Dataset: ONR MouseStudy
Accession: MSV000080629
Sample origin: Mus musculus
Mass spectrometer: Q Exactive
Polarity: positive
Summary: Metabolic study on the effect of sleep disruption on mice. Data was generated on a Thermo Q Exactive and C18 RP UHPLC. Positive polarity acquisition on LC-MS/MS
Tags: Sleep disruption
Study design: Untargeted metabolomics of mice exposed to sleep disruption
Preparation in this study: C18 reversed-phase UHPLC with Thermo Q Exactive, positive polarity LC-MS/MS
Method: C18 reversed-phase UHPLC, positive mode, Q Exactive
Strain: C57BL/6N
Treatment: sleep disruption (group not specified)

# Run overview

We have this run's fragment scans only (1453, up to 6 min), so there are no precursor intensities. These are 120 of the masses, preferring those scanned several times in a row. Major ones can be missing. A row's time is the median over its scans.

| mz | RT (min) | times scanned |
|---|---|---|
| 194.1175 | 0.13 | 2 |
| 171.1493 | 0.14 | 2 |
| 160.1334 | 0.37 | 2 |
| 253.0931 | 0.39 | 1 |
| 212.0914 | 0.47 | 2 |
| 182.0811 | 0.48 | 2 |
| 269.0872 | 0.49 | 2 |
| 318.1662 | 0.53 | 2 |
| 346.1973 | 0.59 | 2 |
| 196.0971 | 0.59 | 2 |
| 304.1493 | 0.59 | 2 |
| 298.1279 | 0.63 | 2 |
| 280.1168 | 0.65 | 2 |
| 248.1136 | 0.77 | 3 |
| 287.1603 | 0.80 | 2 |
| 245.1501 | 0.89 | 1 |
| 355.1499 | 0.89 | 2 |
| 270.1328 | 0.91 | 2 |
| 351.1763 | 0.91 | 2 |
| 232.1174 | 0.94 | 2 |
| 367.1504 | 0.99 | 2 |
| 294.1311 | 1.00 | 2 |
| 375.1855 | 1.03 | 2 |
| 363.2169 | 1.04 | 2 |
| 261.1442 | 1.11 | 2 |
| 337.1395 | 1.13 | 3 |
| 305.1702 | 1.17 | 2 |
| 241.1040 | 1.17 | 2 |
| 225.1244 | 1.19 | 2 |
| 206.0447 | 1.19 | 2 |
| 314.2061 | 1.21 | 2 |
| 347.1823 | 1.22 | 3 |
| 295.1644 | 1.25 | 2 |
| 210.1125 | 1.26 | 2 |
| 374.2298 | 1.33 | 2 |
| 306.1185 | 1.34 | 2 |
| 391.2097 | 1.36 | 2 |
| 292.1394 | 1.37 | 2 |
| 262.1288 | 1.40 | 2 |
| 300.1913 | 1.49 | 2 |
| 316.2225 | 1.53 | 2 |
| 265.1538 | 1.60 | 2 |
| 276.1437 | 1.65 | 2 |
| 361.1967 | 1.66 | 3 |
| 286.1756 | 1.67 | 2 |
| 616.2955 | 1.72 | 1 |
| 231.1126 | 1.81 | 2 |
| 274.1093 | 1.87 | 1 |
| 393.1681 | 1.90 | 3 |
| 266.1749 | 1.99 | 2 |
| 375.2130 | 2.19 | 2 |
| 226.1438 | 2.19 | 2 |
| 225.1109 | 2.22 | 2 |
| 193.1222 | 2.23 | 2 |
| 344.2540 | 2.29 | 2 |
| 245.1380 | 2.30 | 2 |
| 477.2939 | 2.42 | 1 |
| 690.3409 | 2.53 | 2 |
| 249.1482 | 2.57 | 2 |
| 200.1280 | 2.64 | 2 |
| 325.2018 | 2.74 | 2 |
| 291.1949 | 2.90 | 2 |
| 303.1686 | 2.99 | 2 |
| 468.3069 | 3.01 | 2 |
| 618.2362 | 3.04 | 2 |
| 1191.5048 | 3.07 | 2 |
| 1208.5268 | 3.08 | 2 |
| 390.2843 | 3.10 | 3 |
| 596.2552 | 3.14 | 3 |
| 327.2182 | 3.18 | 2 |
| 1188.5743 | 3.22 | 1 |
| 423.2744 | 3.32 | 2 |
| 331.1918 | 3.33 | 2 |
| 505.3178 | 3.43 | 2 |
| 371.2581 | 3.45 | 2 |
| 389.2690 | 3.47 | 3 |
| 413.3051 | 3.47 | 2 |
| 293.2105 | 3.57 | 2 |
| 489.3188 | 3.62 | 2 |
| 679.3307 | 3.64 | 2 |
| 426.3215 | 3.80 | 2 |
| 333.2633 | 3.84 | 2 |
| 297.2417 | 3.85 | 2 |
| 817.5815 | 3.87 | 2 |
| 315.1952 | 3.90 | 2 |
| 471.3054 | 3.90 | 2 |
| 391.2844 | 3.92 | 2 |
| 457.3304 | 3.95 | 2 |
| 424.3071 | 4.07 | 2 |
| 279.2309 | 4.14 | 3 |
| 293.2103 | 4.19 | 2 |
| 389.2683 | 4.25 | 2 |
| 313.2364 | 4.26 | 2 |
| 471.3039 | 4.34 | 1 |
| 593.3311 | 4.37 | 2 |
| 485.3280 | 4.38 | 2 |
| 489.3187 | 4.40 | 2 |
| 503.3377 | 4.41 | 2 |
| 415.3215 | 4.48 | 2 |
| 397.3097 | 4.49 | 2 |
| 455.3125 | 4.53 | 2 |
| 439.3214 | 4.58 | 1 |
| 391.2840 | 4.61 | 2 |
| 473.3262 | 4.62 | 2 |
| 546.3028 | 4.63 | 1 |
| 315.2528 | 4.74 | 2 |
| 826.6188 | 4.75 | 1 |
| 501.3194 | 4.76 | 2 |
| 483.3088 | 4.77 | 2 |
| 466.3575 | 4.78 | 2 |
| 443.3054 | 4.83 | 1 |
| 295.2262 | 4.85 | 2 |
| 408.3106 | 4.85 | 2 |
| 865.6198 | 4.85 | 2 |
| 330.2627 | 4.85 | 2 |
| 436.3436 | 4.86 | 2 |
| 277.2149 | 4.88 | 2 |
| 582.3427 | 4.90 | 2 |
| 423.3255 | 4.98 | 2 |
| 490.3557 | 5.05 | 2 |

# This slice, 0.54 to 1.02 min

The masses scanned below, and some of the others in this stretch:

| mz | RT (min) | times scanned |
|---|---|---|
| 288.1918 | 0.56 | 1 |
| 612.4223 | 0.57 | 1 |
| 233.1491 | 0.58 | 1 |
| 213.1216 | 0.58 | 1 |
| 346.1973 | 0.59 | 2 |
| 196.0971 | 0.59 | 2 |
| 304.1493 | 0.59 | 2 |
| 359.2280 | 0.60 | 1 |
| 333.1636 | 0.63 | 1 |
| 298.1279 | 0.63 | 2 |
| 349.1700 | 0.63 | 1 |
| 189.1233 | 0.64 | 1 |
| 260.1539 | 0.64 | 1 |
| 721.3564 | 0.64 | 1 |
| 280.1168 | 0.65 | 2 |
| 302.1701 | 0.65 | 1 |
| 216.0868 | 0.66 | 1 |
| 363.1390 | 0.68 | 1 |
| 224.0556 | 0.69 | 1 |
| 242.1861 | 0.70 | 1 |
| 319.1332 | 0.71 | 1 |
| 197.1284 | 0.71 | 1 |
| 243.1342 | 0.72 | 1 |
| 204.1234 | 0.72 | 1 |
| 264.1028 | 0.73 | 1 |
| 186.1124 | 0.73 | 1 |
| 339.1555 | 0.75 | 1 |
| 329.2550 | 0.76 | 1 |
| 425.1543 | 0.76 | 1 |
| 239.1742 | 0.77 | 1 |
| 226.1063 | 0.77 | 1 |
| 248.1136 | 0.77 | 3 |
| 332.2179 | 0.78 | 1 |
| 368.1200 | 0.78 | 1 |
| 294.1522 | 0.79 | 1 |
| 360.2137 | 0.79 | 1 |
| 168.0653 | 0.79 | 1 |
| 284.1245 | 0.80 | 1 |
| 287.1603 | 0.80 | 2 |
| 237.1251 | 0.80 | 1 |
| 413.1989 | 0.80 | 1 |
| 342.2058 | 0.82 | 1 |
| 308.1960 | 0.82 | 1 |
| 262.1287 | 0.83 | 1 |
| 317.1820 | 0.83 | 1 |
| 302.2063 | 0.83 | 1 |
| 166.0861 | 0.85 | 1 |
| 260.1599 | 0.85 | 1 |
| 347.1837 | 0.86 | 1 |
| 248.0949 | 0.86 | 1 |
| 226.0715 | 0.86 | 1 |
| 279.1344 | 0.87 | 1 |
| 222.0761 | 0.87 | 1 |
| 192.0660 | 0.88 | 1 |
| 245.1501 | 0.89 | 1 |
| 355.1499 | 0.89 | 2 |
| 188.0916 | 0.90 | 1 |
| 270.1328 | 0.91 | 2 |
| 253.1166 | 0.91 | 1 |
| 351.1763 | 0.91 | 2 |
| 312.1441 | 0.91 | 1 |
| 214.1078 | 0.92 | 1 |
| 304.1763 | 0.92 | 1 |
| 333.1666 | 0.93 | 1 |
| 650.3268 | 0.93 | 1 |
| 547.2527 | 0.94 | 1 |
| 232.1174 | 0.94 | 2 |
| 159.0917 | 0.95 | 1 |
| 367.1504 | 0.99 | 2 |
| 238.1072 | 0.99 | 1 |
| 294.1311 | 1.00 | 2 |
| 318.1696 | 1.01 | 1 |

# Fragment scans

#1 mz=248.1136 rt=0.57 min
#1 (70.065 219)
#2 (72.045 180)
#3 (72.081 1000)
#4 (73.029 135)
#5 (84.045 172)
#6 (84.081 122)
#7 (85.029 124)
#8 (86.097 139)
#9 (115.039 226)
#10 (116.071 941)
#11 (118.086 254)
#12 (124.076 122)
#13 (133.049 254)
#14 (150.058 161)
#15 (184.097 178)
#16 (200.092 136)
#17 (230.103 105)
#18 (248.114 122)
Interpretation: Ion formula probably C10H18NO6+. Estimated probability 0.81.
Fragment ions:
- 70.065 C4H8N+
- 72.045 C3H6NO+
- 72.081 C4H10N+
- 73.029 C3H5O2+
- 84.045 C4H6NO+
- 84.081 C5H10N+
- 85.029 C4H5O2+
- 86.097 C5H12N+
- 115.039 C5H7O3+
- 116.071 C5H10NO2+
- 118.086 C5H12NO2+
- 124.076 C7H10NO+
- 133.049 C5H9O4+
- 184.097 C9H14NO3+ (CH2O2 + H2O lost)
- 200.092 C9H14NO4+ (CH4O2 lost)
- 230.103 C10H16NO5+ (H2O lost)
- 248.114 precursor

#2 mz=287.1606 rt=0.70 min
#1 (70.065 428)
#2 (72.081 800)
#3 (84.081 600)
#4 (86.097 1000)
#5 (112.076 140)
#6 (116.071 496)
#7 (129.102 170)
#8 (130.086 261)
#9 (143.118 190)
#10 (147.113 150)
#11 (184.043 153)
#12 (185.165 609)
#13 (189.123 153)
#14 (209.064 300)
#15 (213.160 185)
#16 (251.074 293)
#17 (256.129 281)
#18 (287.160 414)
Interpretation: Ion formula probably C13H23N2O5+. Estimated probability 0.50. Likely class: Carboxylic acids and derivatives.
Fragment ions:
- 70.065 C4H8N+
- 72.081 C4H10N+
- 84.081 C5H10N+
- 86.097 C5H12N+
- 112.076 C6H10NO+
- 116.071 C5H10NO2+
- 129.102 C6H13N2O+
- 130.086 C6H12NO2+
- 143.118 C7H15N2O+
- 185.165 C10H21N2O+
- 189.123 C8H17N2O3+ (C5H6O2 lost)
- 213.160 C11H21N2O2+ (C2H2O3 lost)
- 287.160 precursor

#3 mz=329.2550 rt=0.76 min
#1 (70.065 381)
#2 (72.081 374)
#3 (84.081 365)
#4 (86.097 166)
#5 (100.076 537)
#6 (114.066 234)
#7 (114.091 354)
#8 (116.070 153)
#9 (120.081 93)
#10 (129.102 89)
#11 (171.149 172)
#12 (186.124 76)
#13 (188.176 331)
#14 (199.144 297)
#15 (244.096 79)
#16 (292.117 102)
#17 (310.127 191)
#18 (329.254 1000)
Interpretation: Ion formula probably C16H33N4O3+. Estimated probability 0.50.
Fragment ions:
- 70.065 C4H8N+
- 72.081 C4H10N+
- 84.081 C5H10N+
- 86.097 C5H12N+
- 100.076 C5H10NO+
- 114.066 C4H8N3O+
- 114.091 C6H12NO+
- 116.070 C5H10NO2+
- 120.081 C8H10N+
- 129.102 C6H13N2O+
- 171.149 C9H19N2O+
- 186.124 C8H16N3O2+
- 188.176 C9H22N3O+
- 199.144 C10H19N2O2+
- 329.254 precursor

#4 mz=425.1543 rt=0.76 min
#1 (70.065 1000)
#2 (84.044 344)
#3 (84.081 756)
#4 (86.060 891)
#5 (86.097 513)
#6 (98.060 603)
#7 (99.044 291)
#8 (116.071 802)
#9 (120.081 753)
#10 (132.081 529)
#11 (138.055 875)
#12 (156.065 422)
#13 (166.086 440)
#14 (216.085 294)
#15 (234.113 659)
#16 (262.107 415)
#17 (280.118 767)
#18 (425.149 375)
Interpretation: Fragments with one fitting formula: 132.081 C9H10N+, 120.081 C8H10N+, 116.071 C5H10NO2+, 86.097 C5H12N+, 86.060 C4H8NO+, 84.081 C5H10N+, 84.044 C4H6NO+, 70.065 C4H8N+. Commonly read as 120.081 (phenylalanine immonium), 86.097 (leucine or isoleucine immonium), 84.081 (lysine or pipecolate immonium), though other structures fit. Formula candidates: C19H25N2O9+ 0.21.

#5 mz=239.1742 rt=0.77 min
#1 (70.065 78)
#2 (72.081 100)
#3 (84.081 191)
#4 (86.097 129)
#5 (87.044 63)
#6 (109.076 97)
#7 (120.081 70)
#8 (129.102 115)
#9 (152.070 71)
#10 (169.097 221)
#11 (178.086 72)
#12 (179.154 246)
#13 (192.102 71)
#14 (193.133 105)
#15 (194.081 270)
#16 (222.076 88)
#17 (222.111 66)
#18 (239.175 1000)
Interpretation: Mass differences fit C2H6O to 193.133, C2H4O2 to 179.154. Fragments with one fitting formula: 120.081 C8H10N+, 109.076 C6H9N2+, 87.044 C4H7O2+, 86.097 C5H12N+, 84.081 C5H10N+, 72.081 C4H10N+, 70.065 C4H8N+. Commonly read as 120.081 (phenylalanine immonium), 86.097 (leucine or isoleucine immonium), 84.081 (lysine or pipecolate immonium), though other structures fit.

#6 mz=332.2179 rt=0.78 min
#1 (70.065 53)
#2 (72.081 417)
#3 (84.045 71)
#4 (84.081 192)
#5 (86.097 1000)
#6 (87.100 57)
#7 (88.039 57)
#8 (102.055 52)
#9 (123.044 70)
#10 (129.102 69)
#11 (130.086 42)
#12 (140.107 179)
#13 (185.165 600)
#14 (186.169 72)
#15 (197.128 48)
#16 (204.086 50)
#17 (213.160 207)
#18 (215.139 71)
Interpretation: Ion C15H30N3O5+, likely [M+H]+ of C15H29N3O5; structure open. Estimated probability 0.96.
Candidates for C15H29N3O5 [M+H]+, with the chance of each:
- Leu-Val-Thr, CC(C)CC(N)C(=O)NC(C(=O)NC(C(=O)O)C(C)O)C(C)C (9%)
- Ile-Val-Thr, CCC(C)C(N)C(=O)NC(C(=O)NC(C(=O)O)C(C)O)C(C)C (3%)
- other (88%)
Fragment ions:
- 70.065 C4H8N+
- 72.081 C4H10N+
- 84.045 C4H6NO+
- 84.081 C5H10N+
- 86.097 C5H12N+
- 88.039 C3H6NO2+
- 102.055 C4H8NO2+
- 123.044 C7H7O2+
- 129.102 C6H13N2O+
- 130.086 C6H12NO2+
- 140.107 C8H14NO+
- 185.165 C10H21N2O+
- 197.128 C10H17N2O2+
- 204.086 C8H14NO5+
- 213.160 C11H21N2O2+
- 215.139 C10H19N2O3+

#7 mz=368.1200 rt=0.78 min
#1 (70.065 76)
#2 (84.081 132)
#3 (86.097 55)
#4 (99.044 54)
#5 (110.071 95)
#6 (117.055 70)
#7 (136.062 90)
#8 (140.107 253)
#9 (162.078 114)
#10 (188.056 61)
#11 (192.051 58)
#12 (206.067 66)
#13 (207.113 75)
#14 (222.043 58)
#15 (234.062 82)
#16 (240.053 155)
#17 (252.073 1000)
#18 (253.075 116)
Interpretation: Ion C14H18N5O7+, likely [M+H]+ of C14H17N5O7; structure open. Estimated probability 0.95. Likely class: Purine nucleosides.
Candidates for C14H17N5O7 [M+H]+, with the chance of each:
- O=C(O)CC(Nc1ncnc2c1ncn2C1CC(O)C(CO)O1)C(=O)O (in silico) (22%)
- other (78%)
Fragment ions:
- 70.065 C4H8N+
- 84.081 C5H10N+
- 86.097 C5H12N+
- 99.044 C5H7O2+
- 110.071 C5H8N3+
- 117.055 C5H9O3+
- 136.062 C5H6N5+
- 140.107 C8H14NO+
- 162.078 C7H8N5+
- 188.056 C8H6N5O+
- 206.067 C8H8N5O2+
- 207.113 C11H15N2O2+
- 240.053 C13H8N2O3+•
- 252.073 C9H10N5O4+

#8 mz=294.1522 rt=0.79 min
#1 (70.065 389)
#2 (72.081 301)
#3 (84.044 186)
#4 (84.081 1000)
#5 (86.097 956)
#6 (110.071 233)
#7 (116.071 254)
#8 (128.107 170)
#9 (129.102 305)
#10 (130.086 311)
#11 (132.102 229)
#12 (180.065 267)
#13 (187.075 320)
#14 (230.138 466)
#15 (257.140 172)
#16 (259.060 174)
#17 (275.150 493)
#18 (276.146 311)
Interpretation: Ion formula probably C12H24NO7+. Estimated probability 0.54.
Fragment ions:
- 70.065 C4H8N+
- 72.081 C4H10N+
- 84.044 C4H6NO+
- 84.081 C5H10N+
- 86.097 C5H12N+
- 116.071 C5H10NO2+
- 128.107 C7H14NO+
- 130.086 C6H12NO2+
- 132.102 C6H14NO2+
- 180.065 C9H10NO3+
- 230.138 C11H20NO4+ (CH2O2 + H2O lost)
- 276.146 C12H22NO6+ (H2O lost)

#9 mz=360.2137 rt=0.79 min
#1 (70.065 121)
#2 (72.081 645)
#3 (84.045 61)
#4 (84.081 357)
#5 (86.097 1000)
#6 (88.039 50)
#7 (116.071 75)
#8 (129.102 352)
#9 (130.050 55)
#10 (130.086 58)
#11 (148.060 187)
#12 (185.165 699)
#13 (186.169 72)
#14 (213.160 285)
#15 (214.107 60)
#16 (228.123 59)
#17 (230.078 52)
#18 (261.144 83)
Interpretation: Ion C16H30N3O6+, likely [M+H]+ of C16H29N3O6; structure open. Estimated probability 0.96.
Candidates for C16H29N3O6 [M+H]+, with the chance of each:
- Leu-Val-Glu, CC(C)CC(N)C(=O)NC(C(=O)NC(CCC(=O)O)C(=O)O)C(C)C (8%)
- Val-Leu-Glu, CC(C)CC(NC(=O)C(N)C(C)C)C(=O)NC(CCC(=O)O)C(=O)O (6%)
- other (86%)
Fragment ions:
- 70.065 C4H8N+
- 72.081 C4H10N+
- 84.045 C4H6NO+
- 84.081 C5H10N+
- 86.097 C5H12N+
- 88.039 C3H6NO2+
- 116.071 C5H10NO2+
- 129.102 C6H13N2O+
- 130.050 C5H8NO3+
- 130.086 C6H12NO2+
- 148.060 C5H10NO4+
- 185.165 C10H21N2O+
- 213.160 C11H21N2O2+
- 214.107 C10H16NO4+
- 228.123 C11H18NO4+
- 230.078 C8H12N3O5+
- 261.144 C11H21N2O5+ (C5H9NO lost)

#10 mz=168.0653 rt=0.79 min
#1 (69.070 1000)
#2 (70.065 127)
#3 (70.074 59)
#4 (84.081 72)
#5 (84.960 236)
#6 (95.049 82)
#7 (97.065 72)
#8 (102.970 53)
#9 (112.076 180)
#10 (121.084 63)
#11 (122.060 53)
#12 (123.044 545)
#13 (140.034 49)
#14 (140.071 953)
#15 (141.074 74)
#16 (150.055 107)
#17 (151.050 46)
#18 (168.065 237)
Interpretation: Ion formula C8H10NO3+; adduct and structure open. Estimated probability 0.99.
Fragment ions:
- 69.070 C5H9+ (C3HNO3 lost)
- 70.065 C4H8N+ (C4H2O3 lost)
- 84.081 C5H10N+ (C3O3 lost)
- 95.049 C6H7O+ (C2H3NO2 lost)
- 97.065 C6H9O+ (C2HNO2 lost)
- 112.076 C6H10NO+ (C2O2 lost)
- 122.060 C7H8NO+ (CH2O2 lost)
- 123.044 C7H7O2+ (CH3NO lost)
- 140.034 C6H6NO3+ (C2H4 lost)
- 140.071 C7H10NO2+ (CO lost)
- 150.055 C8H8NO2+ (H2O lost)
- 168.065 precursor

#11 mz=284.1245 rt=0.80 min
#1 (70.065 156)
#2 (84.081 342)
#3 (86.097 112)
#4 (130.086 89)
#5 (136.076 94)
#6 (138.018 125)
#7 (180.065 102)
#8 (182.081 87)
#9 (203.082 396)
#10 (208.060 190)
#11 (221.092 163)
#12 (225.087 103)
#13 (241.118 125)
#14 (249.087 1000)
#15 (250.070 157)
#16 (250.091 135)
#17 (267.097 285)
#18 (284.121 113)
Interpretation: Ion formula C12H18N3O5+; adduct and structure open. Estimated probability 0.99.
Fragment ions:
- 70.065 C4H8N+
- 84.081 C5H10N+
- 86.097 C5H12N+
- 130.086 C6H12NO2+
- 136.076 C8H10NO+
- 138.018 C6H4NO3+
- 180.065 C9H10NO3+
- 182.081 C9H12NO3+
- 203.082 C11H11N2O2+
- 208.060 C10H10NO4+ (C2H8N2O lost)
- 221.092 C11H13N2O3+ (CH5NO2 lost)
- 225.087 C10H13N2O4+ (C2H5NO lost)
- 241.118 C11H17N2O4+ (HNCO lost)
- 249.087 C12H13N2O4+ (H2O + NH3 lost)
- 267.097 C12H15N2O5+ (NH3 lost)
- 284.121 precursor

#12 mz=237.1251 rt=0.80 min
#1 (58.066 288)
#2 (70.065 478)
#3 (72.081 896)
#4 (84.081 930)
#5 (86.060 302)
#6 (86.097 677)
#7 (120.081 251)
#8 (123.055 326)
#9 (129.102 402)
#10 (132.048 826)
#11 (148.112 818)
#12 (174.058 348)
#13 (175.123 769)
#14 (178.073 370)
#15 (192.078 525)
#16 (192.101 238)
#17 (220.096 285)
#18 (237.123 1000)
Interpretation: Ion formula probably C12H17N2O3+. Estimated probability 0.87.
Fragment ions:
- 58.066 C3H8N+
- 70.065 C4H8N+
- 72.081 C4H10N+
- 84.081 C5H10N+
- 86.060 C4H8NO+
- 86.097 C5H12N+
- 120.081 C8H10N+
- 123.055 C6H7N2O+
- 129.102 C6H13N2O+
- 148.112 C10H14N+ (C2H3NO3 lost)
- 175.123 C11H15N2+ (CH2O3 lost)
- 178.073 C9H10N2O2+•
- 192.078 C11H12O3+•
- 192.101 C11H14NO2+ (CH3NO lost)
- 220.096 C12H14NO3+ (NH3 lost)
- 237.123 precursor

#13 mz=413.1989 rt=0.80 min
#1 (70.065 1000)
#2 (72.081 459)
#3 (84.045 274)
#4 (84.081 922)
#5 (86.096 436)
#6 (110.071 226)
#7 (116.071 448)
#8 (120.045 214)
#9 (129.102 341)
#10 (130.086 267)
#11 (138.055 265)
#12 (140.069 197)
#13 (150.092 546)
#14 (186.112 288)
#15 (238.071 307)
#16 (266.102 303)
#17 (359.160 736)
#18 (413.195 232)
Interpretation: Ion formula probably C16H30N4NaO7+. This ion alone may not settle the call. Estimated probability 0.72.
Fragment ions:
- 70.065 C4H8N+
- 72.081 C4H10N+
- 84.045 C4H6NO+
- 84.081 C5H10N+
- 86.096 C5H12N+
- 110.071 C5H8N3+
- 116.071 C5H10NO2+
- 120.045 C7H6NO+
- 129.102 C6H13N2O+
- 130.086 C6H12NO2+
- 138.055 C7H8NO2+
- 150.092 C9H12NO+
- 186.112 C9H16NO3+

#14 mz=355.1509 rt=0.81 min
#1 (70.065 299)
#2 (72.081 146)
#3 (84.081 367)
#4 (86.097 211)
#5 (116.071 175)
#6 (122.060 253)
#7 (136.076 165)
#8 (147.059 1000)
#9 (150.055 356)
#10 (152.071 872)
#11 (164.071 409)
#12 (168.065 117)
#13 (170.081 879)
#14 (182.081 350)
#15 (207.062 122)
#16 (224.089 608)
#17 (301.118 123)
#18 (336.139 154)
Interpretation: Ion formula probably C16H23N2O7+. This scan alone may not settle the call. Estimated probability 0.73.
Fragment ions:
- 70.065 C4H8N+
- 72.081 C4H10N+
- 84.081 C5H10N+
- 86.097 C5H12N+
- 116.071 C5H10NO2+
- 122.060 C7H8NO+
- 136.076 C8H10NO+
- 150.055 C8H8NO2+
- 152.071 C8H10NO2+
- 164.071 C9H10NO2+
- 168.065 C8H10NO3+
- 170.081 C8H12NO3+
- 182.081 C9H12NO3+
- 207.062 C6H11N2O6+
- 301.118 C16H17N2O4+ (3 H2O lost)

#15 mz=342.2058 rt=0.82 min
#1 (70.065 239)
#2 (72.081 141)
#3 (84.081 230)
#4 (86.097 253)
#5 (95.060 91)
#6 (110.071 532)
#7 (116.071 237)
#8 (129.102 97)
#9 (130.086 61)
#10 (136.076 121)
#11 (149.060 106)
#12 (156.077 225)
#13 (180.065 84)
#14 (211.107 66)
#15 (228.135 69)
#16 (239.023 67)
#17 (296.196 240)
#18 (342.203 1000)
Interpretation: Fragments with one fitting formula: 116.071 C5H10NO2+, 95.060 C5H7N2+, 86.097 C5H12N+, 84.081 C5H10N+, 72.081 C4H10N+, 70.065 C4H8N+. Commonly read as 86.097 (leucine or isoleucine immonium), 84.081 (lysine or pipecolate immonium), 70.065 (proline immonium), though other structures fit.

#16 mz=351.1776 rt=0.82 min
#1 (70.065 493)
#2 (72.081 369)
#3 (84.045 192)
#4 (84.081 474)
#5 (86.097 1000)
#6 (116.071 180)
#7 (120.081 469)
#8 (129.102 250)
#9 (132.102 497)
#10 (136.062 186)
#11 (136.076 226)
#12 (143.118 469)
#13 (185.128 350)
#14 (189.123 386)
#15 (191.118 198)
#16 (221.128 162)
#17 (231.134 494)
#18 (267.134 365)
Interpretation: Ion C14H27N2O8+, likely [M+H]+ of C14H26N2O8; structure open. Estimated probability 0.95. Likely class: Carboxylic acids and derivatives.
Fragment ions:
- 70.065 C4H8N+
- 72.081 C4H10N+
- 84.045 C4H6NO+
- 84.081 C5H10N+
- 86.097 C5H12N+
- 116.071 C5H10NO2+
- 120.081 C8H10N+
- 129.102 C6H13N2O+
- 132.102 C6H14NO2+
- 136.076 C8H10NO+
- 143.118 C7H15N2O+
- 185.128 C9H17N2O2+
- 189.123 C8H17N2O3+
- 191.118 C11H15N2O+
- 221.128 C12H17N2O2+
- 231.134 C10H19N2O4+
- 267.134 C13H19N2O4+

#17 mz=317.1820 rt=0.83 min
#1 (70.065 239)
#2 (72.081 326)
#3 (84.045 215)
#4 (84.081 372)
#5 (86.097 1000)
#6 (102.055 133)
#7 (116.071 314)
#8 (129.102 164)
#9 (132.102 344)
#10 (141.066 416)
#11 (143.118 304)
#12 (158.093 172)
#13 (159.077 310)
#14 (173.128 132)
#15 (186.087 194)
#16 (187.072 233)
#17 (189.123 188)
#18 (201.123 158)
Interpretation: Ion C13H25N4O5+, likely [M+H]+ of C13H24N4O5; structure open. Estimated probability 0.96.
Fragment ions:
- 70.065 C4H8N+
- 72.081 C4H10N+
- 84.045 C4H6NO+
- 84.081 C5H10N+
- 86.097 C5H12N+
- 102.055 C4H8NO2+
- 116.071 C5H10NO2+
- 129.102 C6H13N2O+
- 132.102 C6H14NO2+
- 141.066 C6H9N2O2+
- 143.118 C7H15N2O+
- 158.093 C6H12N3O2+
- 159.077 C6H11N2O3+
- 173.128 C8H17N2O2+
- 186.087 C7H12N3O3+
- 187.072 C7H11N2O4+
- 189.123 C8H17N2O3+
- 201.123 C9H17N2O3+

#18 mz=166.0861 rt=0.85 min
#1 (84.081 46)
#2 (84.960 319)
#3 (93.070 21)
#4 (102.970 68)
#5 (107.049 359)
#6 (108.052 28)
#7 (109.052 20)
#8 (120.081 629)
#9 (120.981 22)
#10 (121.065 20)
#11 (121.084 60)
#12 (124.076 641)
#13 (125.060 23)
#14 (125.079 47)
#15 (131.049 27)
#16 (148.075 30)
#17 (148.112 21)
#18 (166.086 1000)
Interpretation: Ion C9H12NO2+, likely [M+H]+ of C9H11NO2; structure open. Estimated probability 0.94.
Candidates for C9H11NO2 [M+H]+, with the chance of each:
- N-(4-hydroxy-2-methylphenyl)acetamide, CC(=O)Nc1ccc(O)cc1C (18%)
- other (82%)
Fragment ions:
- 84.081 C5H10N+ (C4H2O2 lost)
- 107.049 C7H7O+ (C2H5NO lost)
- 120.081 C8H10N+ (CH2O2 lost)
- 124.076 C7H10NO+ (C2H2O lost)
- 131.049 C9H7O+ (H2O + NH3 lost)
- 148.075 C9H10NO+ (H2O lost)
- 166.086 precursor

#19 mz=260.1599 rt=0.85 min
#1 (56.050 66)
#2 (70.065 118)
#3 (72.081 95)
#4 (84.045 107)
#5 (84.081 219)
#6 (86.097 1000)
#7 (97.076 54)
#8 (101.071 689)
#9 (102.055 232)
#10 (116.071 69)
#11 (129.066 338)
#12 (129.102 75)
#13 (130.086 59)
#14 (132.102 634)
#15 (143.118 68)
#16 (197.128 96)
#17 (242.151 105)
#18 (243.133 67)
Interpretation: Ion C11H22N3O4+, likely [M+H]+ of C11H21N3O4; structure open. Estimated probability 0.97. Likely class: Carboxylic acids and derivatives.
Fragment ions:
- 56.050 C3H6N+
- 70.065 C4H8N+
- 72.081 C4H10N+
- 84.045 C4H6NO+
- 84.081 C5H10N+
- 86.097 C5H12N+
- 97.076 C5H9N2+
- 101.071 C4H9N2O+
- 102.055 C4H8NO2+
- 116.071 C5H10NO2+
- 129.066 C5H9N2O2+
- 129.102 C6H13N2O+
- 130.086 C6H12NO2+
- 132.102 C6H14NO2+
- 143.118 C7H15N2O+
- 197.128 C10H17N2O2+ (CH5NO2 lost)
- 242.151 C11H20N3O3+ (H2O lost)
- 243.133 C11H19N2O4+ (NH3 lost)

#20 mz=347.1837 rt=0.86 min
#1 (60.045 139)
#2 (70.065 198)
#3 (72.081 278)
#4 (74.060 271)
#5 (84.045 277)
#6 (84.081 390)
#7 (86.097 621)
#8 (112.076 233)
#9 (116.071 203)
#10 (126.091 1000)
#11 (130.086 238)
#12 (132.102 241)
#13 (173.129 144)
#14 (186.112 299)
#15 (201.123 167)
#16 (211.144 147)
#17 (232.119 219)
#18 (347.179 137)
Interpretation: Fragments with one fitting formula: 116.071 C5H10NO2+, 86.097 C5H12N+, 84.081 C5H10N+, 84.045 C4H6NO+, 74.060 C3H8NO+, 72.081 C4H10N+, 70.065 C4H8N+, 60.045 C2H6NO+. Commonly read as 86.097 (leucine or isoleucine immonium), 84.081 (lysine or pipecolate immonium), 84.045 (glutamate or glutamine fragment), though other structures fit.

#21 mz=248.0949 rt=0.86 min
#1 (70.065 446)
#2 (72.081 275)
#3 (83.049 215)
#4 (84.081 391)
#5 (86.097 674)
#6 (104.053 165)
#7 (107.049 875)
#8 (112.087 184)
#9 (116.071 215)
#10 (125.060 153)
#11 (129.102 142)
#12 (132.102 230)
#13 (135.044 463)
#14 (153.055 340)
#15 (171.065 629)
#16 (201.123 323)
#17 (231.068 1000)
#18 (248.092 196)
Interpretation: Ion formula C10H18NO4S+; adduct and structure open. Estimated probability 0.97.
Fragment ions:
- 83.049 C5H7O+
- 107.049 C7H7O+
- 125.060 C7H9O2+
- 135.044 C8H7O2+
- 153.055 C8H9O3+
- 171.065 C8H11O4+ (C2H7NS lost)
- 231.068 C10H15O4S+ (NH3 lost)

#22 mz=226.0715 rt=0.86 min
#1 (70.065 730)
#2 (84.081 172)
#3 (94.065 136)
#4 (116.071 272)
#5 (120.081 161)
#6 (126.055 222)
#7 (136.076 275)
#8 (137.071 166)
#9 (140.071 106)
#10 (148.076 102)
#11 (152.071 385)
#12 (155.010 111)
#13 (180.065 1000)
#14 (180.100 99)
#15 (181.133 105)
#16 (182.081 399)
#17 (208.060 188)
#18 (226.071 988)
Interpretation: Ion formula C10H12NO5+; adduct and structure open. Estimated probability 1.00.
Fragment ions:
- 70.065 C4H8N+
- 94.065 C6H8N+
- 120.081 C8H10N+
- 126.055 C6H8NO2+
- 136.076 C8H10NO+ (C2H2O4 lost)
- 140.071 C7H10NO2+ (C3H2O3 lost)
- 148.076 C9H10NO+ (CH2O4 lost)
- 152.071 C8H10NO2+ (C2H2O3 lost)
- 180.065 C9H10NO3+ (CH2O2 lost)
- 182.081 C9H12NO3+ (CO2 lost)
- 208.060 C10H10NO4+ (H2O lost)
- 226.071 precursor

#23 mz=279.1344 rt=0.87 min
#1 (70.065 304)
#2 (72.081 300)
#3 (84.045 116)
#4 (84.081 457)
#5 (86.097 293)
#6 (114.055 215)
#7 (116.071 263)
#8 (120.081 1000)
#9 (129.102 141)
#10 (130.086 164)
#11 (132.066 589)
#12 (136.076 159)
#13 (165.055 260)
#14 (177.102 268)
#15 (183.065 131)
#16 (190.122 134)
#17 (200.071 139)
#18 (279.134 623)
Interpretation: Ion C14H19N2O4+, likely [M+H]+ of C14H18N2O4; structure open. Estimated probability 0.95. Likely class: Carboxylic acids and derivatives.
Candidates for C14H18N2O4 [M+H]+, with the chance of each:
- NC(Cc1ccccc1)C(=O)N1CC(O)CC1C(=O)O (39%)
- other (61%)
Fragment ions:
- 70.065 C4H8N+
- 72.081 C4H10N+
- 84.045 C4H6NO+
- 84.081 C5H10N+
- 86.097 C5H12N+
- 114.055 C5H8NO2+
- 116.071 C5H10NO2+
- 120.081 C8H10N+
- 129.102 C6H13N2O+
- 130.086 C6H12NO2+
- 132.066 C5H10NO3+
- 136.076 C8H10NO+
- 165.055 C9H9O3+
- 177.102 C10H13N2O+
- 183.065 C9H11O4+ (C5H8N2 lost)
- 190.122 C12H16NO+ (C2H3NO3 lost)
- 200.071 C12H10NO2+
- 279.134 precursor

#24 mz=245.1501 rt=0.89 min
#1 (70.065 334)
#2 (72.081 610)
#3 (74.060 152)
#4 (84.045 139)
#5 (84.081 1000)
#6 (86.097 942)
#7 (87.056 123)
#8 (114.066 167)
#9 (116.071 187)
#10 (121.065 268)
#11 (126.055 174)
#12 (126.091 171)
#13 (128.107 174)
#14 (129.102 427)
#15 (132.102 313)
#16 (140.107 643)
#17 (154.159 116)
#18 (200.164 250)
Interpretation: Ion C11H21N2O4+, likely [M+H]+ of C11H20N2O4; structure open. Estimated probability 0.97. Likely class: Carboxylic acids and derivatives.
Fragment ions:
- 70.065 C4H8N+
- 72.081 C4H10N+
- 74.060 C3H8NO+
- 84.045 C4H6NO+
- 84.081 C5H10N+
- 86.097 C5H12N+
- 87.056 C3H7N2O+
- 116.071 C5H10NO2+
- 121.065 C8H9O+
- 126.055 C6H8NO2+
- 126.091 C7H12NO+
- 128.107 C7H14NO+
- 129.102 C6H13N2O+
- 132.102 C6H14NO2+
- 140.107 C8H14NO+
- 154.159 C10H20N+ (CHNO4 lost)

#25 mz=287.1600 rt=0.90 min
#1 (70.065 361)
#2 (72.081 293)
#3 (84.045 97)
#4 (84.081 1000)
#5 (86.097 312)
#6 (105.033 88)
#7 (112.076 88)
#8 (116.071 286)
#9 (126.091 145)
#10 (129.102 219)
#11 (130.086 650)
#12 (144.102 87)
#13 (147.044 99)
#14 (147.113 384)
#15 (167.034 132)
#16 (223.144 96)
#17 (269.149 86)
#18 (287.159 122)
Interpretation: Ion C13H23N2O5+, likely [M+H]+ of C13H22N2O5; structure open. Estimated probability 0.74. Likely class: Carboxylic acids and derivatives.
Fragment ions:
- 70.065 C4H8N+
- 72.081 C4H10N+
- 84.045 C4H6NO+
- 84.081 C5H10N+
- 86.097 C5H12N+
- 105.033 C7H5O+
- 112.076 C6H10NO+
- 116.071 C5H10NO2+
- 126.091 C7H12NO+
- 129.102 C6H13N2O+
- 130.086 C6H12NO2+
- 144.102 C7H14NO2+
- 147.044 C9H7O2+
- 223.144 C12H19N2O2+ (CH2O2 + H2O lost)
- 269.149 C13H21N2O4+ (H2O lost)
- 287.159 precursor

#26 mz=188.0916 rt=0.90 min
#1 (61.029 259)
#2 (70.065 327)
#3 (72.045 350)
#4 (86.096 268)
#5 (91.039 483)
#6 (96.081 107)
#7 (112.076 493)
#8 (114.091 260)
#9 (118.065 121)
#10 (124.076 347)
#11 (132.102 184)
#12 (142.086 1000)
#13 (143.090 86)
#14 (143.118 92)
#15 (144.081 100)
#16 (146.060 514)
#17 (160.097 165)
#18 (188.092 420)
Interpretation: Ion formula C8H14NO4+; adduct and structure open. Estimated probability 0.98.
Fragment ions:
- 61.029 C2H5O2+
- 70.065 C4H8N+
- 72.045 C3H6NO+
- 86.096 C5H12N+
- 91.039 C3H7O3+ (C5H7NO lost)
- 96.081 C6H10N+ (C2H4O4 lost)
- 112.076 C6H10NO+ (C2H4O3 lost)
- 114.091 C6H12NO+ (C2H2O3 lost)
- 124.076 C7H10NO+ (CH2O2 + H2O lost)
- 132.102 C6H14NO2+ (C2O2 lost)
- 142.086 C7H12NO2+ (CH2O2 lost)
- 160.097 C7H14NO3+ (CO lost)
- 188.092 precursor

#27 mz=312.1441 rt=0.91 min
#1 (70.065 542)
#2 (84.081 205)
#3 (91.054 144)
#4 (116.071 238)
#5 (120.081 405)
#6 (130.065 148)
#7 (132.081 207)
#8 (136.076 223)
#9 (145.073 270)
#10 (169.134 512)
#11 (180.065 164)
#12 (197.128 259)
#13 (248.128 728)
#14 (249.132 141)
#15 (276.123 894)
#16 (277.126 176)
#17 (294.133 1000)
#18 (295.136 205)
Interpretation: Ion C15H22NO6+, likely [M+H]+ of C15H21NO6; structure open. Estimated probability 0.96.
Fragment ions:
- 70.065 C4H8N+
- 84.081 C5H10N+
- 91.054 C7H7+
- 116.071 C5H10NO2+
- 120.081 C8H10N+
- 130.065 C9H8N+
- 132.081 C9H10N+
- 136.076 C8H10NO+
- 180.065 C9H10NO3+
- 248.128 C14H18NO3+ (CH2O2 + H2O lost)
- 276.123 C15H18NO4+ (2 H2O lost)
- 294.133 C15H20NO5+ (H2O lost)

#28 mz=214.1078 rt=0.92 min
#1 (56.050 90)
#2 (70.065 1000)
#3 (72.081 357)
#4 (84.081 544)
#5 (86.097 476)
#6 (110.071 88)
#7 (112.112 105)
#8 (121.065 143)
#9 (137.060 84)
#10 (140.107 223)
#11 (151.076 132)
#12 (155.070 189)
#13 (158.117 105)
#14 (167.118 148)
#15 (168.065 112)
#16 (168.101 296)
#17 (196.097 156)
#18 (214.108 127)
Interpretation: Ion formula probably C10H16NO4+. This ion alone may not settle the call. Estimated probability 0.77.
Fragment ions:
- 121.065 C8H9O+ (C2H7NO3 lost)
- 137.060 C8H9O2+ (C2H7NO2 lost)
- 151.076 C9H11O2+ (CH5NO2 lost)
- 155.070 C8H11O3+ (C2H5NO lost)
- 158.117 C8H16NO2+ (C2O2 lost)
- 168.065 C8H10NO3+ (C2H6O lost)
- 168.101 C9H14NO2+ (CH2O2 lost)
- 196.097 C10H14NO3+ (H2O lost)
- 214.108 precursor

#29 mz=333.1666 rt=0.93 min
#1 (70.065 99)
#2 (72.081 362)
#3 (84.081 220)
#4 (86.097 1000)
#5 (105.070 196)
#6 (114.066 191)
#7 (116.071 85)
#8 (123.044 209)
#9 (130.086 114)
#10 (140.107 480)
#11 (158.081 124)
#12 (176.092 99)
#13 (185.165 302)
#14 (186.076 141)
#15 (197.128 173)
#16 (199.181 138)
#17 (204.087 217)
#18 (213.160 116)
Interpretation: Mass differences fit C8H13NO5 to 130.086. Fragments with one fitting formula: 116.071 C5H10NO2+, 105.070 C8H9+, 86.097 C5H12N+, 84.081 C5H10N+, 72.081 C4H10N+, 70.065 C4H8N+. Commonly read as 86.097 (leucine or isoleucine immonium), 84.081 (lysine or pipecolate immonium), though other structures fit.

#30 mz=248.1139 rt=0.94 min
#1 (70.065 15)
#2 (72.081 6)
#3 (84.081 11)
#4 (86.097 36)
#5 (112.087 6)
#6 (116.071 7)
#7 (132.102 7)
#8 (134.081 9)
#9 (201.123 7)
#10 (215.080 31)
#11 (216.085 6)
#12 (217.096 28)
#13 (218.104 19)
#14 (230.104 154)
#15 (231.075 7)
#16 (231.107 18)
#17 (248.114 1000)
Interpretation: Ion C10H18NO6+, likely [M+H]+ of C10H17NO6; structure open. This scan alone may not settle the call. Estimated probability 0.71.
Candidates for C10H17NO6 [M+H]+, with the chance of each:
- O=C(O)C1CCCN1C1OCC(O)C(O)C1O (8%)
- O=C(O)C1CCCN1C1OC(CO)C(O)C1O (in silico) (5%)
- O=C(OC1C(CO)OC(O)C1O)C1CCCN1 (4%)
- other (83%)
Fragment ions:
- 70.065 C4H8N+
- 84.081 C5H10N+
- 86.097 C5H12N+
- 116.071 C5H10NO2+
- 132.102 C6H14NO2+
- 134.081 C5H12NO3+
- 215.080 C9H13NO5+•
- 218.104 C9H16NO5+ (CH2O lost)
- 230.104 C10H16NO5+ (H2O lost)
- 248.114 precursor

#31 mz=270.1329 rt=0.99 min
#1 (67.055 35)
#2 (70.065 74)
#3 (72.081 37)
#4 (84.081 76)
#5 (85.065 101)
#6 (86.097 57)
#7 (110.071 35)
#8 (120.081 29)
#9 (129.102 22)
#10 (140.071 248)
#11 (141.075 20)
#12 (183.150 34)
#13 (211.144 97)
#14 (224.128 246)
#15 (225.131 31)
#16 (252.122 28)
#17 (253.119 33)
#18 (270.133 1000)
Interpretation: Formula C13H19NO5 ([M+H]+), rings plus double bonds: 5. No structure assigned.
Fragment ions:
- 67.055 C5H7+
- 70.065 C4H8N+
- 72.081 C4H10N+
- 84.081 C5H10N+
- 85.065 C5H9O+
- 86.097 C5H12N+
- 120.081 C8H10N+
- 140.071 C7H10NO2+
- 224.128 C12H18NO3+ (CH2O2 lost)
- 252.122 C13H18NO4+ (H2O lost)
- 270.133 precursor

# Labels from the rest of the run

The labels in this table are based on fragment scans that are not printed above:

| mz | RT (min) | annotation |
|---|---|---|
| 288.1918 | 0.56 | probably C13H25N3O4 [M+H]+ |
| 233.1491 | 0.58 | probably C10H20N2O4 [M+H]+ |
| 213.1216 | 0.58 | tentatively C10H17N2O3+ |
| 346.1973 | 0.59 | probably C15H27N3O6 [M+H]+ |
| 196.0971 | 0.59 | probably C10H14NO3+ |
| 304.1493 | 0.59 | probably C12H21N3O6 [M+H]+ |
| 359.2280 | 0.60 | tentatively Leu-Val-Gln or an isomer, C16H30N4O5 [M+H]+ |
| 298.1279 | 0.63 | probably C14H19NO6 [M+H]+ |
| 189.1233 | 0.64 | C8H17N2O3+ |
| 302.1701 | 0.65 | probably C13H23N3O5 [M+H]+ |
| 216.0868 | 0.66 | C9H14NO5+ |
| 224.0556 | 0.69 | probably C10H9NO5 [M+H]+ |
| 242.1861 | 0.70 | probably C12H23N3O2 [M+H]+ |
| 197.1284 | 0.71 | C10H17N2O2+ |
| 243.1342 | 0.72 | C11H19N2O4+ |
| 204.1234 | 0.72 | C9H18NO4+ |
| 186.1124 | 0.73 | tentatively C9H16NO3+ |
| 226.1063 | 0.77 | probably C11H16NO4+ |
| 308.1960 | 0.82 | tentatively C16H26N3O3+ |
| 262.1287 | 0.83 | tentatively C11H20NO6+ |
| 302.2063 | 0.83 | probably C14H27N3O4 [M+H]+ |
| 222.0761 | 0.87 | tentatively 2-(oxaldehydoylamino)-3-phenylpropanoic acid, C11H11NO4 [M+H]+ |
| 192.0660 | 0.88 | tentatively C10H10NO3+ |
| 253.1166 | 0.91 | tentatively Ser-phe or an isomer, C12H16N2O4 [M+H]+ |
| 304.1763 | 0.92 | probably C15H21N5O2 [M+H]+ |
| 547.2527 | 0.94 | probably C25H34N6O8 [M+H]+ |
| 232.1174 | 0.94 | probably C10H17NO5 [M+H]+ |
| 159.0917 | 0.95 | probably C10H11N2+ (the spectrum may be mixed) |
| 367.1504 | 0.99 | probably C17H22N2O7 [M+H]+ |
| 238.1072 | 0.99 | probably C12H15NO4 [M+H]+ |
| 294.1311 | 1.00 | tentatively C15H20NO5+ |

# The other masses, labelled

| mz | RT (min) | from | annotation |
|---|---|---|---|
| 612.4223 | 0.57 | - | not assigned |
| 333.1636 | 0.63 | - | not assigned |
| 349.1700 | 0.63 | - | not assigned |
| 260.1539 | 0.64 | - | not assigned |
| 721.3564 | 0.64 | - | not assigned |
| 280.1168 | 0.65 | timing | probably [M+H-H2O]+ of the molecule that gives 298.1279 (C14H19NO6) |
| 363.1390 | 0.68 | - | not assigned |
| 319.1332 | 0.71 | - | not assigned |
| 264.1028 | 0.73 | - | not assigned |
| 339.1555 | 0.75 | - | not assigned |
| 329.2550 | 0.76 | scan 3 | tentatively C16H33N4O3+ |
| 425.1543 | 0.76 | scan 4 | not assigned |
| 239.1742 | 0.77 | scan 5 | not assigned |
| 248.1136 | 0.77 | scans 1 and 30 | probably C10H17NO6 [M+H]+ |
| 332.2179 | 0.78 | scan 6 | probably C15H29N3O5 [M+H]+ |
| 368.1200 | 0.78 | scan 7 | probably C14H17N5O7 [M+H]+ |
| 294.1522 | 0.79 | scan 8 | tentatively C12H24NO7+ |
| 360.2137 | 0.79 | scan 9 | probably C16H29N3O6 [M+H]+ |
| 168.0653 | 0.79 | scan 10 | C8H10NO3+ |
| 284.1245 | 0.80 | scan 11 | C12H18N3O5+ |
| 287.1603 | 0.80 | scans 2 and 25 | probably C13H22N2O5 [M+H]+ |
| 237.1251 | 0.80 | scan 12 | tentatively C12H17N2O3+ |
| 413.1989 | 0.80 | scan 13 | tentatively C16H30N4NaO7+ |
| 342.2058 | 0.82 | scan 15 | not assigned |
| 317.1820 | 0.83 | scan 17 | probably C13H24N4O5 [M+H]+ |
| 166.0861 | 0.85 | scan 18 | probably C9H11NO2 [M+H]+ |
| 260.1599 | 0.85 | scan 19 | probably C11H21N3O4 [M+H]+ |
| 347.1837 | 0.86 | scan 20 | not assigned |
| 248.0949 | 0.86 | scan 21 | C10H18NO4S+ |
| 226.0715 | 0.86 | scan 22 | C10H12NO5+ |
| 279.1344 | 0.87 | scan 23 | probably C14H18N2O4 [M+H]+ |
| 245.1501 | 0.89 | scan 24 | probably C11H20N2O4 [M+H]+ |
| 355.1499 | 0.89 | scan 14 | tentatively C16H23N2O7+ |
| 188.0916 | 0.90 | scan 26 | C8H14NO4+ |
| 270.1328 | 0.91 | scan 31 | probably C13H19NO5 [M+H]+ |
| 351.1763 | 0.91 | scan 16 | probably C14H26N2O8 [M+H]+ |
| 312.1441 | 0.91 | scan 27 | probably C15H21NO6 [M+H]+ |
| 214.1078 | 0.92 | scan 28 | tentatively C10H16NO4+ |
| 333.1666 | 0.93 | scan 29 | not assigned |
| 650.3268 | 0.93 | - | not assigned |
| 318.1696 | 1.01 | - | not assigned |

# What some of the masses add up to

- At 0.63 min, 2 masses probably come from one molecule, C14H19NO6: 298.1279 [M+H]+ and 280.1168 [M+H-H2O]+.